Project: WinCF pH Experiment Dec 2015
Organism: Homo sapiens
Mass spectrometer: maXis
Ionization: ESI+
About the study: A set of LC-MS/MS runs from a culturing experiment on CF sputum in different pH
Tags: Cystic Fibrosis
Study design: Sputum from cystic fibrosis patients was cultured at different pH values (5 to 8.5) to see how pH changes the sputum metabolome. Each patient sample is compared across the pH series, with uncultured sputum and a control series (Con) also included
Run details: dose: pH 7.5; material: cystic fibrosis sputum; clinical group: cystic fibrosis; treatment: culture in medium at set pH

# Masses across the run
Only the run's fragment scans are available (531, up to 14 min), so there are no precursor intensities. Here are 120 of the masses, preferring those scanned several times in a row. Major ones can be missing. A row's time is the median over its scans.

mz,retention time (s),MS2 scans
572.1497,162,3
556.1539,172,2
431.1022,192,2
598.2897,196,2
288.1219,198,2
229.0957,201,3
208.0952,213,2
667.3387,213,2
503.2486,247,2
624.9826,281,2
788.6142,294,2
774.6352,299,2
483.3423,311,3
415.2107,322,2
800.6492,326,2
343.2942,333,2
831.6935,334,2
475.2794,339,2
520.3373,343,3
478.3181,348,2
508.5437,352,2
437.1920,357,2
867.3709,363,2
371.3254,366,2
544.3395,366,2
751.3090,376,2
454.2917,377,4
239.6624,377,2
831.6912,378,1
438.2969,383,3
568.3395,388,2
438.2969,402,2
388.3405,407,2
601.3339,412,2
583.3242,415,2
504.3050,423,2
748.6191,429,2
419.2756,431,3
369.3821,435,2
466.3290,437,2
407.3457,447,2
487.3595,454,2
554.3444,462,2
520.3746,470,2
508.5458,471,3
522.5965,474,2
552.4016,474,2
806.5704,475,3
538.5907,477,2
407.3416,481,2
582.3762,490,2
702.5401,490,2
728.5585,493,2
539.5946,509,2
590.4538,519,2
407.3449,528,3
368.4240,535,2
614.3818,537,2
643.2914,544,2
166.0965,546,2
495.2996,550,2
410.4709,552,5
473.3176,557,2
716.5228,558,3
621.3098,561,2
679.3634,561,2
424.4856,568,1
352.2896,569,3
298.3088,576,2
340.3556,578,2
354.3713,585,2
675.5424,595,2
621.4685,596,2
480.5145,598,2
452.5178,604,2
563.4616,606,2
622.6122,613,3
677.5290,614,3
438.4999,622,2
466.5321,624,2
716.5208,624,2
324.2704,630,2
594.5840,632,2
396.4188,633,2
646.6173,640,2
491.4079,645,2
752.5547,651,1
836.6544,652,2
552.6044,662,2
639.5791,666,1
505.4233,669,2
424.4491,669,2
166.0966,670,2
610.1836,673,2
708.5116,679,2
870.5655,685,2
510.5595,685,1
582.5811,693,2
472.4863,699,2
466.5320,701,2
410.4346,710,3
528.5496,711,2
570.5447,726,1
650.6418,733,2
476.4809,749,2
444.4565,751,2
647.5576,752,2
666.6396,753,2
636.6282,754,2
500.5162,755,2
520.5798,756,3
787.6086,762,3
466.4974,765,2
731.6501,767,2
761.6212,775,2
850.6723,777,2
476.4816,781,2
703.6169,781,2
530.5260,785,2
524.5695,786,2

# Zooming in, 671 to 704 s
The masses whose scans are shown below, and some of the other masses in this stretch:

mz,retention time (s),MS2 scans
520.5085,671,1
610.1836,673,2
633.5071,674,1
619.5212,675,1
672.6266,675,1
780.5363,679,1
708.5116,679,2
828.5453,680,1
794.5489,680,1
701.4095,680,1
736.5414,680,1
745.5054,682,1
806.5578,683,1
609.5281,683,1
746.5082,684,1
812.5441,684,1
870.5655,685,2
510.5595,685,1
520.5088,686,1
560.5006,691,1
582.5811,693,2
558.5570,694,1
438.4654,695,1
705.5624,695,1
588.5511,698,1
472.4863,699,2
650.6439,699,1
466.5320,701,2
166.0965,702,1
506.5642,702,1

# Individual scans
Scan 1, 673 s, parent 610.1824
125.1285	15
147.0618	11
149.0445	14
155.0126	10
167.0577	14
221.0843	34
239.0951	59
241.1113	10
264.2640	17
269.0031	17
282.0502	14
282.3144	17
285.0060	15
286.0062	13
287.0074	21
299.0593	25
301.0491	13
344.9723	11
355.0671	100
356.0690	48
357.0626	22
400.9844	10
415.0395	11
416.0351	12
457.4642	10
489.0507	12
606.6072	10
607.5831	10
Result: Reads as siloxane background ion. A better scan would help confirm this.

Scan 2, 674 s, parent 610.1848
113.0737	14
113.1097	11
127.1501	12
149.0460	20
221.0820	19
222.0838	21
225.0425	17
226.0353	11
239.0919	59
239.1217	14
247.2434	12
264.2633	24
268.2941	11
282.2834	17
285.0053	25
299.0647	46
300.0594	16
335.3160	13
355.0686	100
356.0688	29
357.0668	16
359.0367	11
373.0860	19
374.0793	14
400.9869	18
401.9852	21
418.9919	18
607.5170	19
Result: Reads as siloxane background ion. A better scan would help confirm this.

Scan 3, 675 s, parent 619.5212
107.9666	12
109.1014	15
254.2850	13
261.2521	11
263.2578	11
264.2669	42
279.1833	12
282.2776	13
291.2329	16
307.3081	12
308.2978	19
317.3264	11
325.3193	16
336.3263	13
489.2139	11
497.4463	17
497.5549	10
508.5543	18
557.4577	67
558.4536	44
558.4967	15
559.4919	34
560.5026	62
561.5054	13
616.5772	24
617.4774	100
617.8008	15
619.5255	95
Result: Small ions: 109.1014 C8H13+. Formula: undetermined. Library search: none.

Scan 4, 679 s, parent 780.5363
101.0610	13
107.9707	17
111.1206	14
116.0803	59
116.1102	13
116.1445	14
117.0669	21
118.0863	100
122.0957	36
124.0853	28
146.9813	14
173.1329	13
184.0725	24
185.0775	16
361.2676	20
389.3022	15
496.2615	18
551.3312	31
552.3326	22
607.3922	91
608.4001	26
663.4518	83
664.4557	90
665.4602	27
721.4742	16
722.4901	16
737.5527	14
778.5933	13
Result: Small ions: 173.1329 C13H17+, 122.0957 C8H12N+, 118.0863 C5H12NO2+, 116.0803 C4H10N3O+. Formula: undetermined. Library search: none.

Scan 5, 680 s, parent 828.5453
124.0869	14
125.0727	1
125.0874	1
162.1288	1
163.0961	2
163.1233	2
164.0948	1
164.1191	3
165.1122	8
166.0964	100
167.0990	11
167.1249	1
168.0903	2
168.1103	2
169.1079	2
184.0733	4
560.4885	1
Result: Tentatively the lipid PC 38:6 (C46H80NO8P, [M+Na]+). Another ion of the same compound would help confirm this.
Annotated peaks:
165.1122 C7H17O4+

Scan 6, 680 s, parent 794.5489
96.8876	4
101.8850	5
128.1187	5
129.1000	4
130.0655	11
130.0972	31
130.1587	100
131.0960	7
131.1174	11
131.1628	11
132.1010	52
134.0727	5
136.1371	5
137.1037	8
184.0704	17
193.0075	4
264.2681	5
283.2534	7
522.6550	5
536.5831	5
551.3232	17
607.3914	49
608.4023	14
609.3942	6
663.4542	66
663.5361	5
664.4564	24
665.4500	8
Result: Small ions: 130.1587 C8H20N+, 130.0655 C9H8N+. Formula: undetermined. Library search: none.

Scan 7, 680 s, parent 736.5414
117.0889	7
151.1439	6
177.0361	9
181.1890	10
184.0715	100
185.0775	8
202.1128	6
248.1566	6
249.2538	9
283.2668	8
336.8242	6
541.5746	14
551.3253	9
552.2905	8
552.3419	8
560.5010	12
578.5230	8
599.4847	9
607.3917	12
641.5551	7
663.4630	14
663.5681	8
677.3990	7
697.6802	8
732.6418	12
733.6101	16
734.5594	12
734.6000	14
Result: Tentatively the lipid PS O-33:0 (C39H78NO9P, [M+H]+). A better scan would help confirm this.
Annotated peaks:
607.3917 C31H60O9P+
578.5230 C33H73NO4P+
560.5010 C36H66NO3+

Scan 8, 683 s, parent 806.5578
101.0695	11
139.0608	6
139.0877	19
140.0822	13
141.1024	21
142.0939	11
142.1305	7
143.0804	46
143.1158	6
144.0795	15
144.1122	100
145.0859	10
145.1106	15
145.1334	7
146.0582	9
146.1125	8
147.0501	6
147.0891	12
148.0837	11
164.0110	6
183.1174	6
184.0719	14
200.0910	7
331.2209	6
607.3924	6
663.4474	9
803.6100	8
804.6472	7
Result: Comes out with scan 5, and the two masses fit one molecule, C46H80NO8P, as [M+Na]+ there and [M+H]+ here. From this scan alone: Small ions: 145.0859 C7H13O3+, 143.0804 C6H11N2O2+, 141.1024 C7H13N2O+, 101.0695 C4H9N2O+. Formula: undetermined. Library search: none.

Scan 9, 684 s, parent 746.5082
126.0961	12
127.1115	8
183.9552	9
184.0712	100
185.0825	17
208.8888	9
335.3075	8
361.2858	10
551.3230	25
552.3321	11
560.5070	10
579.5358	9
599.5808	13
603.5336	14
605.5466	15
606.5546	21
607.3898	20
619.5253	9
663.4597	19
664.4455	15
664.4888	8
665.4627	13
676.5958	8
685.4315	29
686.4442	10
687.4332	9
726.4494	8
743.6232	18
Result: Tentative composition C43H73NO7P+.

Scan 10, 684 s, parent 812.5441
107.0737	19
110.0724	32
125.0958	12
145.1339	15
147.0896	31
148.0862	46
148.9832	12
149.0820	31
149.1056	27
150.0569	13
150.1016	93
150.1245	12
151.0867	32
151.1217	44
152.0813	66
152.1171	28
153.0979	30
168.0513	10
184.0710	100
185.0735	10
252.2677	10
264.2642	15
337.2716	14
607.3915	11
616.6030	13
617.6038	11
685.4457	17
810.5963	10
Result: Small ions: 152.1171 C8H14N3+, 145.1339 C7H17N2O+. Formula: undetermined. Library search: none.

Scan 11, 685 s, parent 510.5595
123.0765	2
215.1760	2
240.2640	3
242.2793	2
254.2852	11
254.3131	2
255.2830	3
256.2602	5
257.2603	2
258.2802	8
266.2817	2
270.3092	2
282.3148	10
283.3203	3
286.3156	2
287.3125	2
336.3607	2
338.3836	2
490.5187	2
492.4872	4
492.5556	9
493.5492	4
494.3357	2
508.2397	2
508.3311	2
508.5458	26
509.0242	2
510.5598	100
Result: Tentative composition C34H72NO+.

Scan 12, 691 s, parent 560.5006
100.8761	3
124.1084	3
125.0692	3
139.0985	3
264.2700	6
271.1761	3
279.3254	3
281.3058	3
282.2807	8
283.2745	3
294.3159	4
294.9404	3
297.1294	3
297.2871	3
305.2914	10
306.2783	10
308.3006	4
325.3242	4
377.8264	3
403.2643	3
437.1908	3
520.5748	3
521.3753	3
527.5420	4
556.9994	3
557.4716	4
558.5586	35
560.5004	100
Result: Tentative composition C36H66NO3+.

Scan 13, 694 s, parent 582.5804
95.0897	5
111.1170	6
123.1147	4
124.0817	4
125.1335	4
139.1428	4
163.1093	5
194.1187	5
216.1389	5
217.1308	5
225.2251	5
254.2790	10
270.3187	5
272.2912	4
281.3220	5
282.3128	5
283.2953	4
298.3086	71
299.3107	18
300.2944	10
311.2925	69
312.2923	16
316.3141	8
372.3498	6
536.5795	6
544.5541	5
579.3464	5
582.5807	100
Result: Small ions: 111.1170 C8H15+. Ranked ion formulas (unconfirmed): C37H76NO3+, score 0.44. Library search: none.

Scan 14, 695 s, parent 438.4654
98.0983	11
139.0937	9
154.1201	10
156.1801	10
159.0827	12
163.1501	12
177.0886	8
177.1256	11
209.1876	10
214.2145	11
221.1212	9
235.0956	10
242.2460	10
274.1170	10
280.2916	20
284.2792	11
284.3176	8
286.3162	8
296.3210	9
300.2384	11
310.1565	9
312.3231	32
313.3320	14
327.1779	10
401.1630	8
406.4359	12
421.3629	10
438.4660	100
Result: Tentative composition C29H60NO+.

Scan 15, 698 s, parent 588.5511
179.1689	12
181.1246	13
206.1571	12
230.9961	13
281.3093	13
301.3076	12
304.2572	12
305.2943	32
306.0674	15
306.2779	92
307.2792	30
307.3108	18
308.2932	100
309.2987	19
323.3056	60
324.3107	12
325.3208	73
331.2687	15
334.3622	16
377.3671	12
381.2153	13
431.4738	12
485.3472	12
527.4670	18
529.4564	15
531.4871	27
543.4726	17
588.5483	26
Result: Tentative composition C38H71N2O2+. What was isolated is the M+1 isotope of that ion.

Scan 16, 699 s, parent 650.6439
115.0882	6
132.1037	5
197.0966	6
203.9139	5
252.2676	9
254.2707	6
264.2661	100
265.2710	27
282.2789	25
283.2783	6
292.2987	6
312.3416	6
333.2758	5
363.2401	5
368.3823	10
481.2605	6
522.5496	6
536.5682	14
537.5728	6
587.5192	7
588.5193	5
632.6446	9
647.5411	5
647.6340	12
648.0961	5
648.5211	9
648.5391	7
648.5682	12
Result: The fragments point to ceramide: Cer 18:1;O2/24:0, C42H83NO3, [M+H]+.
Annotated peaks:
333.2758 C22H37O2+
292.2987 C20H38N+
282.2789 C18H36NO+
264.2661 C18H34N+
252.2676 C17H34N+

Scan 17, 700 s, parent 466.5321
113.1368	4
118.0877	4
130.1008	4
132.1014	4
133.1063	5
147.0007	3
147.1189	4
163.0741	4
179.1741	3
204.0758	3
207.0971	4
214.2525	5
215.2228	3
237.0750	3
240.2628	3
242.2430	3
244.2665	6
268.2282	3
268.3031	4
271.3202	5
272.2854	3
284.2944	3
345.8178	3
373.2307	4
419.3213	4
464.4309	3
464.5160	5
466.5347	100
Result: Tentative composition C32H68N+.

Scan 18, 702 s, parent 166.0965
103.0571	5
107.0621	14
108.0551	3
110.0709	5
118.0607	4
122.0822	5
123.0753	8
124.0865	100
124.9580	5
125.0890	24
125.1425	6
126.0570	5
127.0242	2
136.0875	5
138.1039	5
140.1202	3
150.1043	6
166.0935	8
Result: C8H12N3O+; most likely C8H11N3O as [M+H]+. No structure assigned. A better scan would help confirm this.
Structure candidates for C8H11N3O [M+H]+, most likely first:
N-(4,6-dimethylpyrimidin-2-yl)acetamide, CC(=O)Nc1nc(C)cc(C)n1, p=0.15
none of these, p=0.85
Annotated peaks:
136.0875 C7H10N3+ (CH2O lost)
124.0865 C6H10N3+ (C2H2O lost)
110.0709 C5H8N3+ (C3H4O lost)

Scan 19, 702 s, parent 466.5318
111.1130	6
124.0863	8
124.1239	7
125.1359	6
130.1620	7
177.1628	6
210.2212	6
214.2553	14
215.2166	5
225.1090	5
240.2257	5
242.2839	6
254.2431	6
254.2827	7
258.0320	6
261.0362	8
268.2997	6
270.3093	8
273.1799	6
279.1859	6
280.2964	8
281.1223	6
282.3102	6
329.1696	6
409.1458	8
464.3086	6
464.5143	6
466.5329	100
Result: Tentative composition C32H68N+.

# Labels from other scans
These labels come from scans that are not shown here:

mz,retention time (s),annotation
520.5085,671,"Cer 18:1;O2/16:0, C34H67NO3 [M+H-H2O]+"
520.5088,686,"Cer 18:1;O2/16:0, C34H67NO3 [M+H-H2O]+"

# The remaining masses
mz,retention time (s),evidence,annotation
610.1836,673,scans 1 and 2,probably a siloxane background ion
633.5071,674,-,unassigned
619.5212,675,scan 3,unassigned
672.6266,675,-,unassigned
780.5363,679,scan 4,unassigned
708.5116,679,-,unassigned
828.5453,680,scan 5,"tentatively PC 38:6, C46H80NO8P [M+Na]+"
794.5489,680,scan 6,unassigned
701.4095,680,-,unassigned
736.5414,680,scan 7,"tentatively PS O-33:0, C39H78NO9P [M+H]+"
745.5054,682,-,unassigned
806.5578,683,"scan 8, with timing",probably [M+H]+ of the molecule that gives 828.5453 (tentatively PC 38:6)
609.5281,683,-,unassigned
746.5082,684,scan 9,tentatively C43H73NO7P+
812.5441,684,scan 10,unassigned
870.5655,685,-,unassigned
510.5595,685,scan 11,tentatively C34H72NO+
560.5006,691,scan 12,tentatively C36H66NO3+
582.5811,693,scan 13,unassigned
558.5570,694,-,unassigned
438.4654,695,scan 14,tentatively C29H60NO+
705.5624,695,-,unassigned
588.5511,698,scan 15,perhaps an isotope peak of C38H71N2O2+
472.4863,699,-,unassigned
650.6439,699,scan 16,"Cer 18:1;O2/24:0, C42H83NO3 [M+H]+"
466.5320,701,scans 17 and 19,tentatively C32H68N+
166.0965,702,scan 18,probably C8H11N3O [M+H]+
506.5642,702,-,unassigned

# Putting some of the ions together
- At 680 s, 2 masses probably come from one molecule, tentatively PC 38:6 (C46H80NO8P): 828.5453 [M+Na]+ and 806.5578 [M+H]+.